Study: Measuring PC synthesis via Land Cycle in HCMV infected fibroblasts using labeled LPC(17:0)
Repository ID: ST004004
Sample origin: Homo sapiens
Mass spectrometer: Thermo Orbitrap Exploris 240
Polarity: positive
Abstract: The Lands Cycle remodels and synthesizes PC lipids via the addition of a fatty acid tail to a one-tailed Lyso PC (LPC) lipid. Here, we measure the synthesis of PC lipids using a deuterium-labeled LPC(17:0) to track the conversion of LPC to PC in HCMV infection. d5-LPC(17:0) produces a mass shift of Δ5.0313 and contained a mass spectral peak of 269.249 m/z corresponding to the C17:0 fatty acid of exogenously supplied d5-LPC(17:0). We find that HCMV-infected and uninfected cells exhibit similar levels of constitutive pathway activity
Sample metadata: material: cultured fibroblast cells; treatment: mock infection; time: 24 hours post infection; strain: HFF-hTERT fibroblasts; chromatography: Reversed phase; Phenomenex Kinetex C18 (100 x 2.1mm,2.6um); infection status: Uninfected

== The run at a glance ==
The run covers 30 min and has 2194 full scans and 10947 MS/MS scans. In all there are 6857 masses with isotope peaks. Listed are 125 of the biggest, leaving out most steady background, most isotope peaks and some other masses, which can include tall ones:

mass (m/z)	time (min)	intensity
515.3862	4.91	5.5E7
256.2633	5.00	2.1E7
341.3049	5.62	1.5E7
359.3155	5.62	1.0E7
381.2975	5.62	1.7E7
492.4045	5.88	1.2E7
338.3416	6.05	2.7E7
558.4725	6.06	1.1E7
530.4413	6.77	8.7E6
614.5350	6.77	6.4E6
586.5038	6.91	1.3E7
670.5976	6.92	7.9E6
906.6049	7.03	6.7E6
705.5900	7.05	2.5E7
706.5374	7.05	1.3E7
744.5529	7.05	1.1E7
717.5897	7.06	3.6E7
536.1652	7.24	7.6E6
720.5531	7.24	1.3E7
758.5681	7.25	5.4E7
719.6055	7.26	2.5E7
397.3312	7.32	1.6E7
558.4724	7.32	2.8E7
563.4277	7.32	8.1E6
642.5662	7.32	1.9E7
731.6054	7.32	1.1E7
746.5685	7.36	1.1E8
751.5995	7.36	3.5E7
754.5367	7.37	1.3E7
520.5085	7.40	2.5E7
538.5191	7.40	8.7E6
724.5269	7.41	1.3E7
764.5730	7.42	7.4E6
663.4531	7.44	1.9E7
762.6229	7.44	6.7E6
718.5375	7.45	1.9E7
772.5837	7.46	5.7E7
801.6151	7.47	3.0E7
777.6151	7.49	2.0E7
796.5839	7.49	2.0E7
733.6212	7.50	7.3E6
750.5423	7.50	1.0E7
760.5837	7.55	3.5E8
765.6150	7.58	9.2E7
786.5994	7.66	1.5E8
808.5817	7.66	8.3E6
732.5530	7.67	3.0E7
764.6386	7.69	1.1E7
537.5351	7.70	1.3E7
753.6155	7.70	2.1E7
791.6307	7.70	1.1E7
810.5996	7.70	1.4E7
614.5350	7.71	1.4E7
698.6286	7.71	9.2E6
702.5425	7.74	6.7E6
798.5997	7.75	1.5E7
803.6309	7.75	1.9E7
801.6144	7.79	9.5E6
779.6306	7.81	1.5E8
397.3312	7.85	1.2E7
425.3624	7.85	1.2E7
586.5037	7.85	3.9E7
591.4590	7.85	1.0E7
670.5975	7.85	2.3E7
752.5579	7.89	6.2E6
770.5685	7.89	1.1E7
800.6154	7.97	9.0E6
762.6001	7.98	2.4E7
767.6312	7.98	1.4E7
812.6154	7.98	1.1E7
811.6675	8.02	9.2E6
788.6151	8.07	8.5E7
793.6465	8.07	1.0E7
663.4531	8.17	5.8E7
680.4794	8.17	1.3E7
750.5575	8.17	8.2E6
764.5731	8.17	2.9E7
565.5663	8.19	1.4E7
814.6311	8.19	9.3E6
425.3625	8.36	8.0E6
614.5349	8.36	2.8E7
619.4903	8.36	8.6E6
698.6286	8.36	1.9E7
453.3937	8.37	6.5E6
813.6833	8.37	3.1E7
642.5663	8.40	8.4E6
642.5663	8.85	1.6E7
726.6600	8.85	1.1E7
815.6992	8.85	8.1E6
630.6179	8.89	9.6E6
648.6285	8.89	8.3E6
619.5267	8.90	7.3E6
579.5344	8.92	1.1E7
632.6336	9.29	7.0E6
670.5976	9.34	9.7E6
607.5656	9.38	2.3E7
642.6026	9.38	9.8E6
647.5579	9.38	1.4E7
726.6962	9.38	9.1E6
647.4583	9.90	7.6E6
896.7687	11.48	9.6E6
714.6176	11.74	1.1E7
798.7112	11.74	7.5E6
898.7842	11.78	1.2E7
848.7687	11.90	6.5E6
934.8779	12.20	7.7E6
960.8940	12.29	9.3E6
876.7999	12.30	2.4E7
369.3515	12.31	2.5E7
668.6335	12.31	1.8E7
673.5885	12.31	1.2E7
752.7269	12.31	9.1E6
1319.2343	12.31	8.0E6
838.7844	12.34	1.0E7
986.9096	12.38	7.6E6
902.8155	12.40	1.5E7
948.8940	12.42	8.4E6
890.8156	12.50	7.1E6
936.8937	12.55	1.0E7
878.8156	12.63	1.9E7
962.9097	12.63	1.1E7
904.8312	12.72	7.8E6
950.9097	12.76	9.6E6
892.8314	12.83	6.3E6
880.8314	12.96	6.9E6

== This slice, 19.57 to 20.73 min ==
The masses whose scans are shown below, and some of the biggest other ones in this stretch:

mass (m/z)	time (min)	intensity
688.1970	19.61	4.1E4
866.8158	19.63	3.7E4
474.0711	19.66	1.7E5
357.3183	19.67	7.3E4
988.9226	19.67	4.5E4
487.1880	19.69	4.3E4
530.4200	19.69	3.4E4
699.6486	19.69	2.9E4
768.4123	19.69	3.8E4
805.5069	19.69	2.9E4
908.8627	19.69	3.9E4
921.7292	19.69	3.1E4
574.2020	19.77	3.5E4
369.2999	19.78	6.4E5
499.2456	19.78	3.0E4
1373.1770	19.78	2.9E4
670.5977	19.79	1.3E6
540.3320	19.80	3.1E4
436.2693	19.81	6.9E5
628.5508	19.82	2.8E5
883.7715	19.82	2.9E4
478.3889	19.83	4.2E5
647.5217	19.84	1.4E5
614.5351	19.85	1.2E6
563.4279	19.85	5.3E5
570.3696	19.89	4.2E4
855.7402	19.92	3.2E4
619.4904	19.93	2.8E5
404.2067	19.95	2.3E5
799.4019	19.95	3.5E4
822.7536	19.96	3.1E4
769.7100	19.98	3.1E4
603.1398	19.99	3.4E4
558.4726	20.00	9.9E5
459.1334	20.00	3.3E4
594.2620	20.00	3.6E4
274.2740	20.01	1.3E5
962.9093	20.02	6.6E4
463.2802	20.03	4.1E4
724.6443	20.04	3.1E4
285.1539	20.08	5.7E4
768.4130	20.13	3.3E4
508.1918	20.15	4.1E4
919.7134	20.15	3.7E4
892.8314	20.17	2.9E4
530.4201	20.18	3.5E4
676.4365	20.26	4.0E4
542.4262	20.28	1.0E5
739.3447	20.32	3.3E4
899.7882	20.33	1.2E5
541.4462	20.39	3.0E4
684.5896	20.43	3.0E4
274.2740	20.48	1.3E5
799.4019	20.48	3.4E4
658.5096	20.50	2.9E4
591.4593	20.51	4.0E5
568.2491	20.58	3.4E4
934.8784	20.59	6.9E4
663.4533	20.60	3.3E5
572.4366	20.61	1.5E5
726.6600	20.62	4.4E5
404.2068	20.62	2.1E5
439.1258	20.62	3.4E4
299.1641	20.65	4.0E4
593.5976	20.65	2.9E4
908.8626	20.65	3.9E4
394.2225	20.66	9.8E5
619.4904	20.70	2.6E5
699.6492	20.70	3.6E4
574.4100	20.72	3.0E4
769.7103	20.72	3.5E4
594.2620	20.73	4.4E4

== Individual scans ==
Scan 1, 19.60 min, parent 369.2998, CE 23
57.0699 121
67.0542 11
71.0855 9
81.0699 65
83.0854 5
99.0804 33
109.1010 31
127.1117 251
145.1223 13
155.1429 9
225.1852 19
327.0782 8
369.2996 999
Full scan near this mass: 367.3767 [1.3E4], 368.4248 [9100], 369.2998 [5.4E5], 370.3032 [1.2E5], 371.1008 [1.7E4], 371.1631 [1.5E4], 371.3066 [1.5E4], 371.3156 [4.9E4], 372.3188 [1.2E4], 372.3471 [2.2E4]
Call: The ion is C22H41O4+. Class: Fatty Acyls. Possibly formed in the source.
Peak assignments:
  57.0699 C4H9+
  67.0542 C5H7+
  81.0699 C6H9+
  99.0804 C6H11O+
  109.1010 C8H13+
  127.1117 C8H15O+
  145.1223 C8H17O2+
  225.1852 C14H25O2+
  369.2996 precursor

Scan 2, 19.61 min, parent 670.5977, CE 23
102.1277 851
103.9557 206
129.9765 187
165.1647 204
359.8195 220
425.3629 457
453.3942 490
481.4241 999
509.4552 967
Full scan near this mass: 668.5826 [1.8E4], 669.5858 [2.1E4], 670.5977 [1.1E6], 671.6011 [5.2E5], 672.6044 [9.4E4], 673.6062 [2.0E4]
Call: The ion is C40H80NO6+. Class: Glycerolipids.
Peak assignments:
  165.1647 C12H21+
  425.3629 C26H49O4+
  453.3942 C28H53O4+
  481.4241 C30H57O4+
  509.4552 C32H61O4+

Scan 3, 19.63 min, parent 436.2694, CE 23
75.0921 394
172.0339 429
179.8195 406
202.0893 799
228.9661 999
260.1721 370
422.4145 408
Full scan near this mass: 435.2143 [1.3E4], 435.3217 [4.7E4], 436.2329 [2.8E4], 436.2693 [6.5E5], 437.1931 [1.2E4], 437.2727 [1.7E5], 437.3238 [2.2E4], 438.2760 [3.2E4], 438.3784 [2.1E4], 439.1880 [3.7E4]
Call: Tentative composition C24H38NO6+. This scan alone may not settle the call. Some main peaks are unassigned, so the spectrum may be mixed.

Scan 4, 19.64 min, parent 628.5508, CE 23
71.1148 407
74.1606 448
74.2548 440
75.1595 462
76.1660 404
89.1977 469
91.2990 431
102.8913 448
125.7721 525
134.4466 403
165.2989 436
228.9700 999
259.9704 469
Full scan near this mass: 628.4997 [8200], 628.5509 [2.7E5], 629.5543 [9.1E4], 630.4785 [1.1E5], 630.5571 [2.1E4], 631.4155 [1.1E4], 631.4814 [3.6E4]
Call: Tentative composition C37H74NO6+. This scan alone may not settle the call. Some main peaks are unassigned, so the spectrum may be mixed.

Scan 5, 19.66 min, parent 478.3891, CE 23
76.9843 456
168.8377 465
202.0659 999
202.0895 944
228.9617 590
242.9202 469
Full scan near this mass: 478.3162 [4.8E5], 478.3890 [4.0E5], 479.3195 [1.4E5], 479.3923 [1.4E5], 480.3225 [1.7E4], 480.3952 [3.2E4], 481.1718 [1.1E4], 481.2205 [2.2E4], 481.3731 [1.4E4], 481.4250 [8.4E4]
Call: Tentative composition C29H52NO4+. This scan alone may not settle the call. Some main peaks are unassigned, so the spectrum may be mixed. The spectrum may be mixed.

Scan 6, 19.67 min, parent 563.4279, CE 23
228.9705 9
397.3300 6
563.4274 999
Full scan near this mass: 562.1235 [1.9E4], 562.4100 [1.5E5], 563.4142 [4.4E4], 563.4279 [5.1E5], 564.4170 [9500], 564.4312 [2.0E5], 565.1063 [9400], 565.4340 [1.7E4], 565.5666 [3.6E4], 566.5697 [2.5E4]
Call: Tentative composition C32H60NaO6+.

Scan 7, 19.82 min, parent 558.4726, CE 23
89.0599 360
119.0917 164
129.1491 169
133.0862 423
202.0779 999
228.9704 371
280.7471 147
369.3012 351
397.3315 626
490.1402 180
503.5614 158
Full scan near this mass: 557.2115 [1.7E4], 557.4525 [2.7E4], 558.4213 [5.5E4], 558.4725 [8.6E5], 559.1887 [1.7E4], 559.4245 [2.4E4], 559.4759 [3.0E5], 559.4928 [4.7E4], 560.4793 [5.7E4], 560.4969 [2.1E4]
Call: Tentative composition C32H64NO6+.

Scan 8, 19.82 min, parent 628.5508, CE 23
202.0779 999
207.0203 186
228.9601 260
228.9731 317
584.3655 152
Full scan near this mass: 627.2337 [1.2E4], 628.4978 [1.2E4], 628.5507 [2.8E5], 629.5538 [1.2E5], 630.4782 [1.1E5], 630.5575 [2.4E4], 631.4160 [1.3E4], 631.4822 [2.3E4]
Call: Tentative composition C37H74NO6+.

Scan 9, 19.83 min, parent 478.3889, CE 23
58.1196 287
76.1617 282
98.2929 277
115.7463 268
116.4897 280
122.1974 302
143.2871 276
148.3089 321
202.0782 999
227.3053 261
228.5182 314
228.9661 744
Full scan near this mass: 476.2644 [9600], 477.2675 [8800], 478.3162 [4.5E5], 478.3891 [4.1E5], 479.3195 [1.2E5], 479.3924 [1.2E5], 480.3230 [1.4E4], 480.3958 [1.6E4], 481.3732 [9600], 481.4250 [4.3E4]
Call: Tentative composition C29H52NO4+. This scan alone may not settle the call. Some main peaks are unassigned, so the spectrum may be mixed. The spectrum may be mixed.

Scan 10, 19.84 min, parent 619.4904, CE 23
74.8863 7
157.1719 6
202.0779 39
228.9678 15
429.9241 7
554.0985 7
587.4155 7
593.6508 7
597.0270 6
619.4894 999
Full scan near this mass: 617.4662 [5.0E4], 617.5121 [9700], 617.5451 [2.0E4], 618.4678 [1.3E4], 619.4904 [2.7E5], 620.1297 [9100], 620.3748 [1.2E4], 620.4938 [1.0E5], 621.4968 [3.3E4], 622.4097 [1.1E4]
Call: Tentative composition C36H68NaO6+. This ion alone may not settle the call.

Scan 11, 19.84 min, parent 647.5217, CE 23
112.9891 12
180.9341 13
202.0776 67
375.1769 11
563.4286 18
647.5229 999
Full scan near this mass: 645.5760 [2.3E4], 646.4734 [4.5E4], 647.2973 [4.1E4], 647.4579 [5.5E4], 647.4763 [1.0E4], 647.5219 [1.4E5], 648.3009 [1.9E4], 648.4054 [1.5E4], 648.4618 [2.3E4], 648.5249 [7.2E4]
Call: Tentative composition C38H72NaO6+. This ion alone may not settle the call.

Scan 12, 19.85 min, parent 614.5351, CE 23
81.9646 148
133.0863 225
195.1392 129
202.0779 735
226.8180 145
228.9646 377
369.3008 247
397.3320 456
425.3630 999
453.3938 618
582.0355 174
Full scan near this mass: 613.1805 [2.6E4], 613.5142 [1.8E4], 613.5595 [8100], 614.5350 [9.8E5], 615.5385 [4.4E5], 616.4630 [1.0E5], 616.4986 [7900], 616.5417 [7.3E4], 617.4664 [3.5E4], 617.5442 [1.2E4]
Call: Tentative composition C36H72NO6+.
Peak assignments:
  369.3008 C22H41O4+
  397.3320 C24H45O4+
  425.3630 C26H49O4+
  453.3938 C28H53O4+

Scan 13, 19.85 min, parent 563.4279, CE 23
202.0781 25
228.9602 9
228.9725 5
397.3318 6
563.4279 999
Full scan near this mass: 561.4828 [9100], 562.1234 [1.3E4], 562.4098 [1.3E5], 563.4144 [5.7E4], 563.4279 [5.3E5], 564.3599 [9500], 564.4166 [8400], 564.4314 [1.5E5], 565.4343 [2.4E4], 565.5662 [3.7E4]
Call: The ion is C32H60NaO6+. This ion alone may not settle the call.

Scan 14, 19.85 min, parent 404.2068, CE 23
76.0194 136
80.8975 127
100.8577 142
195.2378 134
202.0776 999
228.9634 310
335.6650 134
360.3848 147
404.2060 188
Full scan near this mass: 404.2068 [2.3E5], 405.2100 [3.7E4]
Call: Tentative composition C22H30NO6+. This scan alone may not settle the call.

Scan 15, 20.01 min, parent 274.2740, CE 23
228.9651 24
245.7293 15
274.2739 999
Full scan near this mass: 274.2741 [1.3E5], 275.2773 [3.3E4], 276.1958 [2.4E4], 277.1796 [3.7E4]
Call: Tentative composition C16H36NO2+. This scan alone may not settle the call.

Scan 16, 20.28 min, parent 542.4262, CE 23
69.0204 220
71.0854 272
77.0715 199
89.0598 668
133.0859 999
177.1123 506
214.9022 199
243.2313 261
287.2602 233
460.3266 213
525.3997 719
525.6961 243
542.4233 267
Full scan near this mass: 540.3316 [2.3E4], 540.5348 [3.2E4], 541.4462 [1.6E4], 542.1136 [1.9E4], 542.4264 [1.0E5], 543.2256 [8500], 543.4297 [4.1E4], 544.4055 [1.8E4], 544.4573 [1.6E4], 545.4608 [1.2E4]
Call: The ion is C27H60NO9+. Class: Organooxygen compounds.
Peak assignments:
  71.0854 C5H11+
  89.0598 C4H9O2+
  133.0859 C6H13O3+
  177.1123 C8H17O4+
  243.2313 C15H31O2+
  287.2602 C20H33N+•
  525.3997 C27H57O9+ (NH3 lost)
  542.4233 precursor

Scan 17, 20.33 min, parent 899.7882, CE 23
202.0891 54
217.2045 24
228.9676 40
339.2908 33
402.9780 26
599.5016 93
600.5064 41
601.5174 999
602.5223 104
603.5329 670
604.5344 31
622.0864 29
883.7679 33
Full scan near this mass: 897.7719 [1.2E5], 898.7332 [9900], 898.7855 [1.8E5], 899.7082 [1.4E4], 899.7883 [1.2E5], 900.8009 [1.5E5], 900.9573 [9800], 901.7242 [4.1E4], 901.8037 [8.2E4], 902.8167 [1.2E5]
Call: Tentative composition C57H104NO6+.

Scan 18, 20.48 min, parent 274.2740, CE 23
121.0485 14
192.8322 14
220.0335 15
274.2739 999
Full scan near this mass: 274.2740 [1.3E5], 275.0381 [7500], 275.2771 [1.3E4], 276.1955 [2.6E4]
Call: Tentative composition C16H36NO2+.

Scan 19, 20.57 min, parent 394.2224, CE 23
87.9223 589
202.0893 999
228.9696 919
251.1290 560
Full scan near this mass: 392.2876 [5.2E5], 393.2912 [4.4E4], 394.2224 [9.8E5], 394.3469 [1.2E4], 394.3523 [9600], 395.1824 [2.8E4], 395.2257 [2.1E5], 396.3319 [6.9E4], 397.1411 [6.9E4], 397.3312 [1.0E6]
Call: Tentative composition C21H32NO6+. This scan alone may not settle the call.

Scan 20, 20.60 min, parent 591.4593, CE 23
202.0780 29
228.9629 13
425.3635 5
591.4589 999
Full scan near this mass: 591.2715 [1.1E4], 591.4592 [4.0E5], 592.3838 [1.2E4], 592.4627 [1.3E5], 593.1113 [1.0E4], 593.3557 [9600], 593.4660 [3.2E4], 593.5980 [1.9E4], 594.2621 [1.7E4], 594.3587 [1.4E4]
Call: The ion is C34H64NaO6+. This scan alone may not settle the call.

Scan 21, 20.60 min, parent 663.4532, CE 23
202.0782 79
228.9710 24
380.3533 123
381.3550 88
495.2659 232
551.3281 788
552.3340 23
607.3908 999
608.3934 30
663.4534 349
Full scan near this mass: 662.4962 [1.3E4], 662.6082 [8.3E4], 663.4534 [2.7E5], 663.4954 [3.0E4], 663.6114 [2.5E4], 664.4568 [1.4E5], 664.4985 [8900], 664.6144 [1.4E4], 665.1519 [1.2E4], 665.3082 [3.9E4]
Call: Likely Tris(2,4-di-tert-butylphenyl)phosphate, CC(C)(C)c1ccc(OP(=O)(Oc2ccc(C(C)(C)C)cc2C(C)(C)C)Oc2ccc(C(C)(C)C)cc2C(C)(C)C)c(C(C)(C)C)c1 (C42H63O4P, [M+H]+). Class: Organic phosphoric acids and derivatives.
Possible structures for C42H63O4P [M+H]+ (probability):
  Tris(2,4-di-tert-butylphenyl)phosphate, CC(C)(C)c1ccc(OP(=O)(Oc2ccc(C(C)(C)C)cc2C(C)(C)C)Oc2ccc(C(C)(C)C)cc2C(C)(C)C)c(C(C)(C)C)c1: 0.78
  something else: 0.22
Peak assignments:
  495.2659 C30H40O4P+
  551.3281 C34H48O4P+
  607.3908 C38H56O4P+ (C4H8 lost)
  663.4534 precursor

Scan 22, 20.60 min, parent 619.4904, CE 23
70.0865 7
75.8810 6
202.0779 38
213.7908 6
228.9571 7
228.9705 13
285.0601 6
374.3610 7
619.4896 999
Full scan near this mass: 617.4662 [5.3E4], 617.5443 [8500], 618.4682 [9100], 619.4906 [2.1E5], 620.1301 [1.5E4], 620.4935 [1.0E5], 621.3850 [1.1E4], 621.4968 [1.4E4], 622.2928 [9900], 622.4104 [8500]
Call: Tentative composition C36H68NaO6+. This scan alone may not settle the call.

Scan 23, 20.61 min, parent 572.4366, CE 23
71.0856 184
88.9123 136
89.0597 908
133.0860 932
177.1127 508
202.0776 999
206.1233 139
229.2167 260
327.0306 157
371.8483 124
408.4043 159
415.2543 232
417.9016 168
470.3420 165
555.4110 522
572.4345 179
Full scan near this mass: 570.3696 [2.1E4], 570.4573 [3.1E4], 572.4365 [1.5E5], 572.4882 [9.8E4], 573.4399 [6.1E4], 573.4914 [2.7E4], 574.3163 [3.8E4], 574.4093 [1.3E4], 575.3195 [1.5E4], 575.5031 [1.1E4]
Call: The ion is C28H62NO10+. Class: Organooxygen compounds.
Peak assignments:
  71.0856 C5H11+
  89.0597 C4H9O2+
  133.0860 C6H13O3+
  177.1127 C8H17O4+
  229.2167 C14H29O2+
  415.2543 C18H39O10+
  555.4110 C28H59O10+ (NH3 lost)
  572.4345 precursor

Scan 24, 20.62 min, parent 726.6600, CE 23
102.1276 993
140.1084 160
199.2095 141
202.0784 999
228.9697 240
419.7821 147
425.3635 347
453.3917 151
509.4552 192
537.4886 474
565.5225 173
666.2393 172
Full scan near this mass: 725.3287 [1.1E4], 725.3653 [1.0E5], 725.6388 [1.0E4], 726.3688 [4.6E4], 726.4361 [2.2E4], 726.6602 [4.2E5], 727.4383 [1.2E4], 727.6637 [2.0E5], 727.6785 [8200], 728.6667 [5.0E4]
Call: The ion is C44H88NO6+.

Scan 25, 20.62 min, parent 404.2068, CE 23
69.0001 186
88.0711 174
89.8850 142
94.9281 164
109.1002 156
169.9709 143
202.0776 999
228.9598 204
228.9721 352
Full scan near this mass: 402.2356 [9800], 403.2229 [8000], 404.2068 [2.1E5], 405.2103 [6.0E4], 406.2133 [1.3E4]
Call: Tentative composition C22H30NO6+. This scan alone may not settle the call.

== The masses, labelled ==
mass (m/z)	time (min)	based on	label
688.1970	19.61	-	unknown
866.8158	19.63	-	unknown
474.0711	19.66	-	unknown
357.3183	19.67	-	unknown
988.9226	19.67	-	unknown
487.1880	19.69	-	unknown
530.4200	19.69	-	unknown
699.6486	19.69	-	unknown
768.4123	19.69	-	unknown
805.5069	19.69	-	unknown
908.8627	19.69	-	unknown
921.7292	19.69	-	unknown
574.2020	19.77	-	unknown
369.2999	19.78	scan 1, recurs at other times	C22H41O4+ (perhaps background, or a peak's tail)
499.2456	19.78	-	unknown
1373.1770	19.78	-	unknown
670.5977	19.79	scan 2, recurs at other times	C40H80NO6+ (perhaps background, or a peak's tail)
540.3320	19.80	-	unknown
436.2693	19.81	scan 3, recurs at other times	tentatively C24H38NO6+ (the spectrum may be mixed) (perhaps background, or a peak's tail)
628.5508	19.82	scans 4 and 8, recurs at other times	tentatively C37H74NO6+ (the spectrum may be mixed) (perhaps background, or a peak's tail)
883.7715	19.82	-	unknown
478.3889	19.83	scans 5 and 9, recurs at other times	tentatively C29H52NO4+ (the spectrum may be mixed) (perhaps background, or a peak's tail)
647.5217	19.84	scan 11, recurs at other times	tentatively C38H72NaO6+ (perhaps background, or a peak's tail)
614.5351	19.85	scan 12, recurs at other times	tentatively C36H72NO6+ (perhaps background, or a peak's tail)
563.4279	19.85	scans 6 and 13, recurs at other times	tentatively C32H60NaO6+ (perhaps background, or a peak's tail)
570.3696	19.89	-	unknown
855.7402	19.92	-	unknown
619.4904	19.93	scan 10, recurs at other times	tentatively C36H68NaO6+ (perhaps background, or a peak's tail)
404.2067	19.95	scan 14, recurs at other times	tentatively C22H30NO6+ (perhaps background, or a peak's tail)
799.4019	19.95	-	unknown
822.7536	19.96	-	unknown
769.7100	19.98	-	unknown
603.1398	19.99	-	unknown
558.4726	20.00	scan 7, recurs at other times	tentatively C32H64NO6+ (perhaps background, or a peak's tail)
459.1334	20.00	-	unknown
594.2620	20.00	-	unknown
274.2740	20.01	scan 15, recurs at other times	tentatively C16H36NO2+ (perhaps background, or a peak's tail)
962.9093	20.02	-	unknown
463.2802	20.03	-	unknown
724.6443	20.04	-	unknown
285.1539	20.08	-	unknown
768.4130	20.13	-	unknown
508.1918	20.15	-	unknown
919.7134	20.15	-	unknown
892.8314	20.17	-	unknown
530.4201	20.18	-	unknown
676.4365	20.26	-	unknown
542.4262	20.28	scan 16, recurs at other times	C27H60NO9+ (perhaps background, or a peak's tail)
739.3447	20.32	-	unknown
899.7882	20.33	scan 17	perhaps an isotope peak of C57H104NO6+
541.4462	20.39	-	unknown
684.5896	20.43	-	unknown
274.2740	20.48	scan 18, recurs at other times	tentatively C16H36NO2+ (perhaps background, or a peak's tail)
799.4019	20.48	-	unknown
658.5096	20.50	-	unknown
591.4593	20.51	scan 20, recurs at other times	probably C34H64NaO6+ (perhaps background, or a peak's tail)
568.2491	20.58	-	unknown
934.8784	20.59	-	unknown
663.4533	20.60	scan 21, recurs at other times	likely Tris(2,4-di-tert-butylphenyl)phosphate, C42H63O4P [M+H]+, usually a lab contaminant (perhaps background, or a peak's tail)
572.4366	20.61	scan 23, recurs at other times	C28H62NO10+ (perhaps background, or a peak's tail)
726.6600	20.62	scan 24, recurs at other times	probably C44H88NO6+ (perhaps background, or a peak's tail)
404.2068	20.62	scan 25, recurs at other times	tentatively C22H30NO6+ (perhaps background, or a peak's tail)
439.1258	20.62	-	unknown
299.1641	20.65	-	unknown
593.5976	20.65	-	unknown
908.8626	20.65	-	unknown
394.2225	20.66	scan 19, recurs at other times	tentatively C21H32NO6+ (perhaps background, or a peak's tail)
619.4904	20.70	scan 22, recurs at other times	tentatively C36H68NaO6+ (perhaps background, or a peak's tail)
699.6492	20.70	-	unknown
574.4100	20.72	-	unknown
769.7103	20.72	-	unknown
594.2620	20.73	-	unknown